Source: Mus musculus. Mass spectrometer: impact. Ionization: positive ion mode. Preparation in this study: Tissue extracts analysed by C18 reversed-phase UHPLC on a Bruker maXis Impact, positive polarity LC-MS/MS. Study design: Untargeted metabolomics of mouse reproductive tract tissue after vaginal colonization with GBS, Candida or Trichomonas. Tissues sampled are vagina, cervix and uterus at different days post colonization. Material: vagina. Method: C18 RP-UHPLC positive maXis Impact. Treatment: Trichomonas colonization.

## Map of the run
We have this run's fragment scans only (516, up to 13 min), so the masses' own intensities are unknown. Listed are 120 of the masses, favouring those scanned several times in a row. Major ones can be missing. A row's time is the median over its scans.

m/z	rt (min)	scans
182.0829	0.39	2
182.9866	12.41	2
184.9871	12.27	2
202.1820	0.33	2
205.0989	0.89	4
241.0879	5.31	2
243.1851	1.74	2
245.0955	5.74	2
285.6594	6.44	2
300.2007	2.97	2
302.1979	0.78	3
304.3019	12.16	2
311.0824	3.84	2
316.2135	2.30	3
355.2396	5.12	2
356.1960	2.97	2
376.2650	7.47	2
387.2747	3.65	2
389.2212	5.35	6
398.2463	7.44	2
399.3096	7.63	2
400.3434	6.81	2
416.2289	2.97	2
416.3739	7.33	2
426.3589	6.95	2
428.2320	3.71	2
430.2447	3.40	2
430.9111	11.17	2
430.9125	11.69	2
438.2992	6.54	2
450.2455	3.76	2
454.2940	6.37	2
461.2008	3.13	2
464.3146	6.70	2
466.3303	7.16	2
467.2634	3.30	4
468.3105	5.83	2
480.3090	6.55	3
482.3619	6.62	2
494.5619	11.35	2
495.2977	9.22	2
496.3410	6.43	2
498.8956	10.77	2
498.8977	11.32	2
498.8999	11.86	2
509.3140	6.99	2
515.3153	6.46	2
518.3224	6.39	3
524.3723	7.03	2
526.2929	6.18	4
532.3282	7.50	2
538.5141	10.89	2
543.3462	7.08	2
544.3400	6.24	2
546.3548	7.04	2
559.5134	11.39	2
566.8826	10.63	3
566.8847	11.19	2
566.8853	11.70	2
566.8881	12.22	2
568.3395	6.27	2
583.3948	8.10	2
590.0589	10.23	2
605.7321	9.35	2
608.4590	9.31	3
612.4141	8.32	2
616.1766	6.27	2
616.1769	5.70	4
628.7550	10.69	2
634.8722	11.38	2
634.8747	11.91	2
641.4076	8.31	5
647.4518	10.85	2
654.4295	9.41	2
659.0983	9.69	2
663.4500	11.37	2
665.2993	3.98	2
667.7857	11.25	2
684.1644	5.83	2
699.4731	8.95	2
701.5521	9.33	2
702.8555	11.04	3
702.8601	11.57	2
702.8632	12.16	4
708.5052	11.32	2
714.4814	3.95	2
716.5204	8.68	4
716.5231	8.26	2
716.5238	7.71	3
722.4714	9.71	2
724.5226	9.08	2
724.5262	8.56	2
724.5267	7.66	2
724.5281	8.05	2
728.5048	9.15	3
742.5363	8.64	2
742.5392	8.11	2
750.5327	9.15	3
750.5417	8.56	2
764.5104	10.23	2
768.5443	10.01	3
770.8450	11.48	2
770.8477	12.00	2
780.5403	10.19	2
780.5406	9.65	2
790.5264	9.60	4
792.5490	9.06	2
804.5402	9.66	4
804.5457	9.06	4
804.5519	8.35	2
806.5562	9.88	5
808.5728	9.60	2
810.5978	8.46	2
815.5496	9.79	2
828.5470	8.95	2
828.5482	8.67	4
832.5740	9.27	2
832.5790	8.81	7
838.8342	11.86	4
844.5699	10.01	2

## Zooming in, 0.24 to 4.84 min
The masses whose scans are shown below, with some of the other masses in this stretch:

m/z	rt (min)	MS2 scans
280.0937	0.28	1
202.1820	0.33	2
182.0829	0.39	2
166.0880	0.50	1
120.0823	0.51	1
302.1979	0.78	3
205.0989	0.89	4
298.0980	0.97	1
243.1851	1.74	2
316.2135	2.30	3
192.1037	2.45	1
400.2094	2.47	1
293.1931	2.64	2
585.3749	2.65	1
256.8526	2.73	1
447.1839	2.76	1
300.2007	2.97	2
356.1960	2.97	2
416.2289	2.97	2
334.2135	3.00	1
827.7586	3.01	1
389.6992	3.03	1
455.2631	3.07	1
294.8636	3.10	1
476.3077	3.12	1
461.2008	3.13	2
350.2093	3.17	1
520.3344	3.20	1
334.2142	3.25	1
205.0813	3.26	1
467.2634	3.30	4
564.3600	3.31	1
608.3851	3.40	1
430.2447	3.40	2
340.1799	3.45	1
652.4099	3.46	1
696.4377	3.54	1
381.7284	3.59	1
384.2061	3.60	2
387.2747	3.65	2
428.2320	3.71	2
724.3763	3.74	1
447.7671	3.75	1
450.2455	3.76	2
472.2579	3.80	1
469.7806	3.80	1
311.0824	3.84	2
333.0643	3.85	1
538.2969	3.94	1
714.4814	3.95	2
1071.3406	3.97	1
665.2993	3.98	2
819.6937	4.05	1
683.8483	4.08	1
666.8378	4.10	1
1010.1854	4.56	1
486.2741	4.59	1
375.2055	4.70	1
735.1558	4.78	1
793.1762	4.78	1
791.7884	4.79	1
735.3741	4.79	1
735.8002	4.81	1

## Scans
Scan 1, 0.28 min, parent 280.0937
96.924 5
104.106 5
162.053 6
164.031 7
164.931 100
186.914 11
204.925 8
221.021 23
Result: The ion is C8H20NNaO6P+. Much of the strong signal is not assigned to this ion.

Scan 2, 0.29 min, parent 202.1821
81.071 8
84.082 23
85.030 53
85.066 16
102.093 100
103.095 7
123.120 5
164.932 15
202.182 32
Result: Likely 4-Hydroxy-1-(2-hydroxyethyl)-2,2,6,6-tetramethylpiperidine, CC1(C)CC(O)CC(C)(C)N1CCO (C11H23NO2, [M+H]+). Likely class: Piperidines.
Possible structures for C11H23NO2 [M+H]+ (probability): 4-Hydroxy-1-(2-hydroxyethyl)-2,2,6,6-tetramethylpiperidine, CC1(C)CC(O)CC(C)(C)N1CCO (0.78); 1-hydroxy-2,2,6-trimethyl-6-propylpiperidin-4-ol, CCCC1(C)CC(O)CC(C)(C)N1O (0.03); not listed (0.19)
Fragment ions: 81.071: C6H9+; 84.082: C5H10N+ tetrahydropyridinium (piperidine type); 85.030: C4H5O2+; 85.066: C5H9O+; 102.093: C5H12NO+; 202.182: C11H24NO2+ precursor

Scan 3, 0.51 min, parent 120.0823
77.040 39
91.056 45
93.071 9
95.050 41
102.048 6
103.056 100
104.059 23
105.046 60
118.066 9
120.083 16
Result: The ion is C8H10N+. Much of the strong signal is not assigned to this ion.

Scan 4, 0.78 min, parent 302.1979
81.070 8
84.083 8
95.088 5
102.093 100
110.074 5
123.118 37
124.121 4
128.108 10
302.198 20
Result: [M+H]+ of C15H27NO5; best candidate, uncertain: CC1(C)CC(OC(=O)CCC(=O)O)CC(C)(C)N1CCO.
Possible structures for C15H27NO5 [M+H]+ (probability): CC1(C)CC(OC(=O)CCC(=O)O)CC(C)(C)N1CCO (0.65); CC1(C)CC(O)CC(C)(C)N1CCOC(=O)CCC(=O)O (0.05); CCON1C(C)(C)CC(OC(=O)CCC(=O)O)CC1(C)C (0.04); CC(O)N1C(C)(C)CC(OC(=O)CCC(=O)O)CC1(C)C (0.03); not listed (0.23)
Fragment ions: 81.070: C6H9+; 102.093: C5H12NO+; 123.118: C9H15+; 128.108: C7H14NO+; 302.198: C15H28NO5+ precursor

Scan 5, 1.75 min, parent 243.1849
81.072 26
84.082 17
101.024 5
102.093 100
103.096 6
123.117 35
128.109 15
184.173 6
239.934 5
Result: Fragments with one fitting formula: 123.117 C9H15+, 84.082 C5H10N+. Often a marker: 84.082 (lysine or pipecolate immonium); isomers are possible.

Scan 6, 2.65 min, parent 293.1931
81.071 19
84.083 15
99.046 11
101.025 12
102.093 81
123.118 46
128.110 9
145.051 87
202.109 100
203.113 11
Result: Fragments with one fitting formula: 123.118 C9H15+, 102.093 C5H12NO+, 84.083 C5H10N+, 81.071 C6H9+.

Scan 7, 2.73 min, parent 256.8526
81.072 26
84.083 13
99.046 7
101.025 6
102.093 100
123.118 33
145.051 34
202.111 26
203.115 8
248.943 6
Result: No annotation.

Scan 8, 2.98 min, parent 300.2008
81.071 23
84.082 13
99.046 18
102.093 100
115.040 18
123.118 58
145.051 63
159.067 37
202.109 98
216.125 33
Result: Likely magnesium adduct ion: MgC12H31NO4Na+.

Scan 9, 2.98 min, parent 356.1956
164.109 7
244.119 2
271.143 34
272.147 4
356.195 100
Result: C18H27N3NaO3+; most likely C18H27N3O3 as [M+Na]+. No structure assigned. Another ion of the same compound would help confirm this.
Fragment ions: 164.109: C10H14NO+; 271.143: C14H20N2NaO2+; 356.195: C18H27N3NaO3+ precursor

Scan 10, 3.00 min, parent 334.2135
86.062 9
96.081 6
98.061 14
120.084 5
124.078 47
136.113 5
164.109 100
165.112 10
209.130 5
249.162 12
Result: Appears at about the same time as scan 9, and the two masses fit one molecule, C18H27N3O3, as [M+Na]+ there and [M+H]+ here. So this ion is probably C18H28N3O3+.
Possible structures for C18H27N3O3 [M+H]+ (probability): O=C1CCCN1C=CCC(CCN1CCCC1=O)N1CCCC1=O (in silico) (0.07); O=C1CCCN1C1CC(N2CCCC2=O)CC(N2CCCC2=O)C1 (in silico) (0.03); not listed (0.90)
Fragment ions: 86.062: C4H8NO+; 96.081: C6H10N+; 98.061: C5H8NO+; 124.078: C7H10NO+; 136.113: C9H14N+; 164.109: C10H14NO+; 209.130: C11H17N2O2+; 249.162: C14H21N2O2+

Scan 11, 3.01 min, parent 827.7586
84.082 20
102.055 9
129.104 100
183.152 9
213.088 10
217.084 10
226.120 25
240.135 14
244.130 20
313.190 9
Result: Fragments with one fitting formula: 102.055 C4H8NO2+, 84.082 C5H10N+. Often a marker: 84.082 (lysine or pipecolate immonium); isomers are possible.

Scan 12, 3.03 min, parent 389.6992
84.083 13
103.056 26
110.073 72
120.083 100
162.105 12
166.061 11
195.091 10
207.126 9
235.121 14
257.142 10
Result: Fragments with one fitting formula: 120.083 C8H10N+, 103.056 C8H7+, 84.083 C5H10N+. Often a marker: 120.083 (phenylalanine immonium); isomers are possible.

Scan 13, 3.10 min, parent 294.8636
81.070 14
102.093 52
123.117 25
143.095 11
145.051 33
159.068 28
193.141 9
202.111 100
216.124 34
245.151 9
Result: Not annotated.

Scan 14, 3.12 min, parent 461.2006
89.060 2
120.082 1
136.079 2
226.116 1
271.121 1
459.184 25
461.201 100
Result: Fragments with one fitting formula: 120.082 C8H10N+, 89.060 C4H9O2+.

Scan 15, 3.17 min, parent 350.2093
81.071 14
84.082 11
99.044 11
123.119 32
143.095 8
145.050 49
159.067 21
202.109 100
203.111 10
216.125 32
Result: C18H28N3O4+; most likely C18H27N3O4 as [M+H]+. No structure assigned. This scan alone may not settle the call.
Possible structures for C18H27N3O4 [M+H]+ (probability): Leu-Ala-Phe, CC(C)CC(N)C(=O)NC(C)C(=O)NC(Cc1ccccc1)C(=O)O (0.06); Phe-Ala-Ile, CCC(C)C(NC(=O)C(C)NC(=O)C(N)Cc1ccccc1)C(=O)O (0.06); Phe-Ile-Ala, CCC(C)C(NC(=O)C(N)Cc1ccccc1)C(=O)NC(C)C(=O)O (0.04); Ala-Phe-Leu, CC(C)CC(NC(=O)C(Cc1ccccc1)NC(=O)C(C)N)C(=O)O (0.04); Phe-Leu-Ala, CC(C)CC(NC(=O)C(N)Cc1ccccc1)C(=O)NC(C)C(=O)O (0.04); not listed (0.76)
Fragment ions: 81.071: C6H9+; 84.082: C5H10N+; 123.119: C9H15+; 145.050: C6H9O4+; 159.067: C7H11O4+; 202.109: C9H16NO4+; 216.125: C10H18NO4+

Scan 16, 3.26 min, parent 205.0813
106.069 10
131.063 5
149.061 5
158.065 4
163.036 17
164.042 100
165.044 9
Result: C11H13N2S+; most likely C11H12N2S as [M+H]+. No structure assigned. This scan alone may not settle the call.
Fragment ions: 164.042: C8H8N2S+•

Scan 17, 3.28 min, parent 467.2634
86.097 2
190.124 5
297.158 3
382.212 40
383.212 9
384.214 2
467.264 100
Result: Best ion formula, uncertain: C24H36N4NaO4+.
Possible structures for C24H36N4O4 [M+Na]+ (probability): CCCNC(=O)N(C)CC1Oc2ncc(C3=CCCC3)cc2C(=O)N(C(C)CO)CC1C (0.07); CC(C)NC(=O)N1CCC(CC(=O)O)C(CCN2CC3CC(C2)c2cccc(=O)n2C3)C1 (0.04); not listed (0.89)
Fragment ions: 86.097: C5H12N+; 190.124: C12H16NO+; 382.212: C20H29N3NaO3+; 467.264: C24H36N4NaO4+ precursor

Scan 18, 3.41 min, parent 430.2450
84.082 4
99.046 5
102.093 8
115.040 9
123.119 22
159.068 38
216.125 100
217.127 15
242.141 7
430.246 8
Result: Likely COC(=O)CCC(=O)OCCN1C(C)(C)CC(OC(=O)CCC(=O)OC)CC1(C)C (C21H35NO8, [M+H]+). Likely class: Carboxylic acids and derivatives.
Possible structures for C21H35NO8 [M+H]+ (probability): COC(=O)CCC(=O)OCCN1C(C)(C)CC(OC(=O)CCC(=O)OC)CC1(C)C (0.78); not listed (0.22)
Fragment ions: 84.082: C5H10N+ tetrahydropyridinium (piperidine type); 102.093: C5H12NO+; 115.040: C5H7O3+ from *C(=O)CCC(=O)OC; 123.119: C9H15+; 216.125: C10H18NO4+; 242.141: C12H20NO4+; 430.246: C21H36NO8+ precursor

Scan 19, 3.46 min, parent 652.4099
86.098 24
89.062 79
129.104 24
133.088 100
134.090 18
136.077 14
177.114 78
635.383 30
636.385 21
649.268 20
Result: The ion is C28H62NO15+. This scan alone may not settle the call.
Fragment ions: 133.088: C6H13O3+; 177.114: C8H17O4+; 636.385: C27H58NO15+

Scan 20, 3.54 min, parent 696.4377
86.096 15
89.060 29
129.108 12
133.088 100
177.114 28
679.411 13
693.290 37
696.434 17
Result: [M+NH4]+ of C30H62O16; best candidate, uncertain: HO-PEG15-OH, OCCOCCOCCOCCOCCOCCOCCOCCOCCOCCOCCOCCOCCOCCOCCO. Likely class: Organooxygen compounds.
Possible structures for C30H62O16 [M+NH4]+ (probability): HO-PEG15-OH, OCCOCCOCCOCCOCCOCCOCCOCCOCCOCCOCCOCCOCCOCCOCCO (0.65); not listed (0.35)
Fragment ions: 89.060: C4H9O2+; 133.088: C6H13O3+; 177.114: C8H17O4+

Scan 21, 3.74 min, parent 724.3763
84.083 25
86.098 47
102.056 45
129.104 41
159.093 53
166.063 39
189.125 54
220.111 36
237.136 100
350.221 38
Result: Fragments with one fitting formula: 129.104 C6H13N2O+, 102.056 C4H8NO2+, 86.098 C5H12N+, 84.083 C5H10N+. Often a marker: 86.098 (leucine or isoleucine immonium), 84.083 (lysine or pipecolate immonium); isomers are possible.

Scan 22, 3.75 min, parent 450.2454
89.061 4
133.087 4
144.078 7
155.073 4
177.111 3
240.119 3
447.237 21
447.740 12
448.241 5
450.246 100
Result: Fragments with one fitting formula: 89.061 C4H9O2+. Often a marker: 89.061 (polyethylene glycol unit); isomers are possible.

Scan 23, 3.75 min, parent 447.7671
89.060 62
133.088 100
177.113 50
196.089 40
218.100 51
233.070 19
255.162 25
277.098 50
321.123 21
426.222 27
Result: Fragments with one fitting formula: 133.088 C6H13O3+, 89.060 C4H9O2+. Often a marker: 133.088 (polyethylene glycol unit), 89.060 (polyethylene glycol unit); isomers are possible.

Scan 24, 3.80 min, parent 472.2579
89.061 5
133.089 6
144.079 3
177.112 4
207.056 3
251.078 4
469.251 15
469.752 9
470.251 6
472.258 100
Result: Fragments with one fitting formula: 89.061 C4H9O2+. Often a marker: 89.061 (polyethylene glycol unit); isomers are possible.

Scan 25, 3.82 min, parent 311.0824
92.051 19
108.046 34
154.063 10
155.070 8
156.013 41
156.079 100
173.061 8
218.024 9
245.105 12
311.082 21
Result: Likely Sulfadimethoxine, COc1cc(NS(=O)(=O)c2ccc(N)cc2)nc(OC)n1 (C12H14N4O4S, [M+H]+).
Possible structures for C12H14N4O4S [M+H]+ (probability): Sulfadimethoxine, COc1cc(NS(=O)(=O)c2ccc(N)cc2)nc(OC)n1 (0.79); sulphamoprine, COc1cc(OC)nc(NS(=O)(=O)c2ccc(N)cc2)n1 (0.09); Sulfadoxine, COc1ncnc(NS(=O)(=O)c2ccc(N)cc2)c1OC (0.05); not listed (0.07)
Fragment ions: 92.051: C6H6N+ from *c1ccc(N)cc1; 108.046: C6H6NO+; 154.063: C6H8N3O2+ from *Nc1cc(OC)nc(OC)n1; 156.013: C6H6NO2S+ from *S(=O)(=O)c1ccc(N)cc1; 156.079: C6H10N3O2+ from *Nc1cc(OC)nc(OC)n1; 218.024: C6H8N3O4S+ from *S(=O)(=O)Nc1cc(OC)nc(OC)n1; 245.105: C12H13N4O2+; 311.082: C12H15N4O4S+ precursor

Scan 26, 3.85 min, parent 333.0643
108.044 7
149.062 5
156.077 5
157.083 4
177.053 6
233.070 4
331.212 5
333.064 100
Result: Appears at about the same time as scan 25, and the two masses fit one molecule, C12H14N4O4S, as [M+H]+ there and [M+Na]+ here. [M+Na]+ of C12H14N4O4S; best candidate, uncertain: Sulfadimethoxine, COc1cc(NS(=O)(=O)c2ccc(N)cc2)nc(OC)n1. Likely class: Benzene and substituted derivatives. This scan alone may not settle the call.
Possible structures for C12H14N4O4S [M+Na]+ (probability): Sulfadimethoxine, COc1cc(NS(=O)(=O)c2ccc(N)cc2)nc(OC)n1 (0.60); Sulfadoxine, COc1ncnc(NS(=O)(=O)c2ccc(N)cc2)c1OC (0.11); sulphamoprine, COc1cc(OC)nc(NS(=O)(=O)c2ccc(N)cc2)n1 (0.03); not listed (0.26)
Fragment ions: 149.062: C9H9O2+; 156.077: C6H10N3O2+; 233.070: C10H9N4O3+; 333.064: C12H14N4NaO4S+ precursor

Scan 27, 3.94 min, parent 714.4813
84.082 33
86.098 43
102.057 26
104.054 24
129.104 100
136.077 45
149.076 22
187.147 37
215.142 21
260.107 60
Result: Fragments with one fitting formula: 102.057 C4H8NO2+, 86.098 C5H12N+, 84.082 C5H10N+. Often a marker: 86.098 (leucine or isoleucine immonium), 84.082 (lysine or pipecolate immonium); isomers are possible.

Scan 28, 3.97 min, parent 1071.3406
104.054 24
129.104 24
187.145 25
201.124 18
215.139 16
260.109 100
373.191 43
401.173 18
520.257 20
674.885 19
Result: Unknown.

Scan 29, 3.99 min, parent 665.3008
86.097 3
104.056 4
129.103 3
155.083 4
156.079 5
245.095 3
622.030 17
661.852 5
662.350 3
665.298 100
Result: Fragments with one fitting formula: 86.097 C5H12N+. Often a marker: 86.097 (leucine or isoleucine immonium); isomers are possible.

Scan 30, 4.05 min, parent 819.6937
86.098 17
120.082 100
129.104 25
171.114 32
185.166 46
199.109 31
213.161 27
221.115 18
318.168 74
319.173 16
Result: Fragments with one fitting formula: 129.104 C6H13N2O+, 120.082 C8H10N+, 86.098 C5H12N+. Often a marker: 120.082 (phenylalanine immonium), 86.098 (leucine or isoleucine immonium); isomers are possible.

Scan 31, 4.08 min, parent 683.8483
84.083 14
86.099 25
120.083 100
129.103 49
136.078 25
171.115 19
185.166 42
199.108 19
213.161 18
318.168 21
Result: Fragments with one fitting formula: 120.083 C8H10N+. Often a marker: 120.083 (phenylalanine immonium); isomers are possible.

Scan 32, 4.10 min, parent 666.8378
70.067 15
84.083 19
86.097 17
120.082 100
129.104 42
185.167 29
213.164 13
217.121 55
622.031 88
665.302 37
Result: Fragments with one fitting formula: 120.082 C8H10N+, 86.097 C5H12N+, 84.083 C5H10N+, 70.067 C4H8N+. Often a marker: 120.082 (phenylalanine immonium), 86.097 (leucine or isoleucine immonium), 84.083 (lysine or pipecolate immonium); isomers are possible.

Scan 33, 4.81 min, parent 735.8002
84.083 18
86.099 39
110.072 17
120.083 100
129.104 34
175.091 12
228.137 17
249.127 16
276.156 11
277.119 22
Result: Fragments with one fitting formula: 129.104 C6H13N2O+, 120.083 C8H10N+, 84.083 C5H10N+. Often a marker: 120.083 (phenylalanine immonium), 84.083 (lysine or pipecolate immonium); isomers are possible.

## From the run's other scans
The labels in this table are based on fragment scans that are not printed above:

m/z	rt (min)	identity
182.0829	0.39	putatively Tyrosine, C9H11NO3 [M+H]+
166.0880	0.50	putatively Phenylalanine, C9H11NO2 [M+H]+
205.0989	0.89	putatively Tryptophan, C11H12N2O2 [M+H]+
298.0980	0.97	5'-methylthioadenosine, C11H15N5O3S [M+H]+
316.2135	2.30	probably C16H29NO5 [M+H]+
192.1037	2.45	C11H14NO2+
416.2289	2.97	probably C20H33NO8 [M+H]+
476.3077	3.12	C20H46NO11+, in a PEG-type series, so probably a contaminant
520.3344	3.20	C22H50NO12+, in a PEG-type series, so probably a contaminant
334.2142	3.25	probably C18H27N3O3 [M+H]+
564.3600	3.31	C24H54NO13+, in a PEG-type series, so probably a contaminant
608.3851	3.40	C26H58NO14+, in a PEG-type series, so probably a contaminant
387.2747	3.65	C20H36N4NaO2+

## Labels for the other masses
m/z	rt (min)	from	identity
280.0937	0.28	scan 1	probably C8H20NNaO6P+ (the spectrum may be mixed)
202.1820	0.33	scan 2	likely 4-Hydroxy-1-(2-hydroxyethyl)-2,2,6,6-tetramethylpiperidine, C11H23NO2 [M+H]+, usually a lab contaminant
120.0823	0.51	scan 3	probably C8H10N+ (the spectrum may be mixed)
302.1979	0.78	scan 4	tentatively CC1(C)CC(OC(=O)CCC(=O)O)CC(C)(C)N1CCO, C15H27NO5 [M+H]+, usually a lab contaminant
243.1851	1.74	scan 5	unknown
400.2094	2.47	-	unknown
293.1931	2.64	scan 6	unknown
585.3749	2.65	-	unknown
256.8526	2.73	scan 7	unknown
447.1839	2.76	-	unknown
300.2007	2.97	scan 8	probably a magnesium adduct ion
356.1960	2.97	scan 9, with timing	probably [M+Na]+ of the molecule that gives 334.2135 (C18H27N3O3)
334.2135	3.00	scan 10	probably C18H27N3O3 [M+H]+
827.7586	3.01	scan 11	unknown
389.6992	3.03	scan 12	unknown
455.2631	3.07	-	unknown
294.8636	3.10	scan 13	unknown
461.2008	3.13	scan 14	unknown
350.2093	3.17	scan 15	probably C18H27N3O4 [M+H]+
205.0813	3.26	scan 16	probably C11H12N2S [M+H]+
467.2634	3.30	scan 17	tentatively C24H36N4NaO4+
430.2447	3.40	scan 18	likely COC(=O)CCC(=O)OCCN1C(C)(C)CC(OC(=O)CCC(=O)OC)CC1(C)C, C21H35NO8 [M+H]+, usually a lab contaminant
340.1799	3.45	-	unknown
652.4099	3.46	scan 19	probably C28H62NO15+, in a PEG-type series, so probably a contaminant
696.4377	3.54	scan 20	tentatively HO-PEG15-OH, C30H62O16 [M+NH4]+, usually a lab contaminant
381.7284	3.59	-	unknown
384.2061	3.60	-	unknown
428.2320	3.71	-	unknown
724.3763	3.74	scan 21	unknown
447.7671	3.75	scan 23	unknown
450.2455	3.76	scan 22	unknown
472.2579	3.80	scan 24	unknown
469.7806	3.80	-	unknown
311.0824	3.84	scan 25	likely Sulfadimethoxine, C12H14N4O4S [M+H]+, often an added standard
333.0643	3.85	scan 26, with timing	probably [M+Na]+ of the molecule that gives 311.0824 (likely Sulfadimethoxine), often an added standard
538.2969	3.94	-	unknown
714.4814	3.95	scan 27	unknown
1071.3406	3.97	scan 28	unknown
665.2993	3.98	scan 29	unknown
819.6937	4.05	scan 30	unknown
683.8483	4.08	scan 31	unknown
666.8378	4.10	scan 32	unknown
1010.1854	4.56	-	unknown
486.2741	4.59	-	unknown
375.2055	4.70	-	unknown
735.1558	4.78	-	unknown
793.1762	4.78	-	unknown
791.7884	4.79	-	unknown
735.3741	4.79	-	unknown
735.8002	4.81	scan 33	unknown

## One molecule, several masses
- At 3.00 min, 2 masses probably come from one molecule, C18H27N3O3: 334.2135 [M+H]+ and 356.1960 [M+Na]+.
- At 3.84 min, 2 masses probably come from one molecule, likely Sulfadimethoxine (C12H14N4O4S), often an added standard: 311.0824 [M+H]+ and 333.0643 [M+Na]+.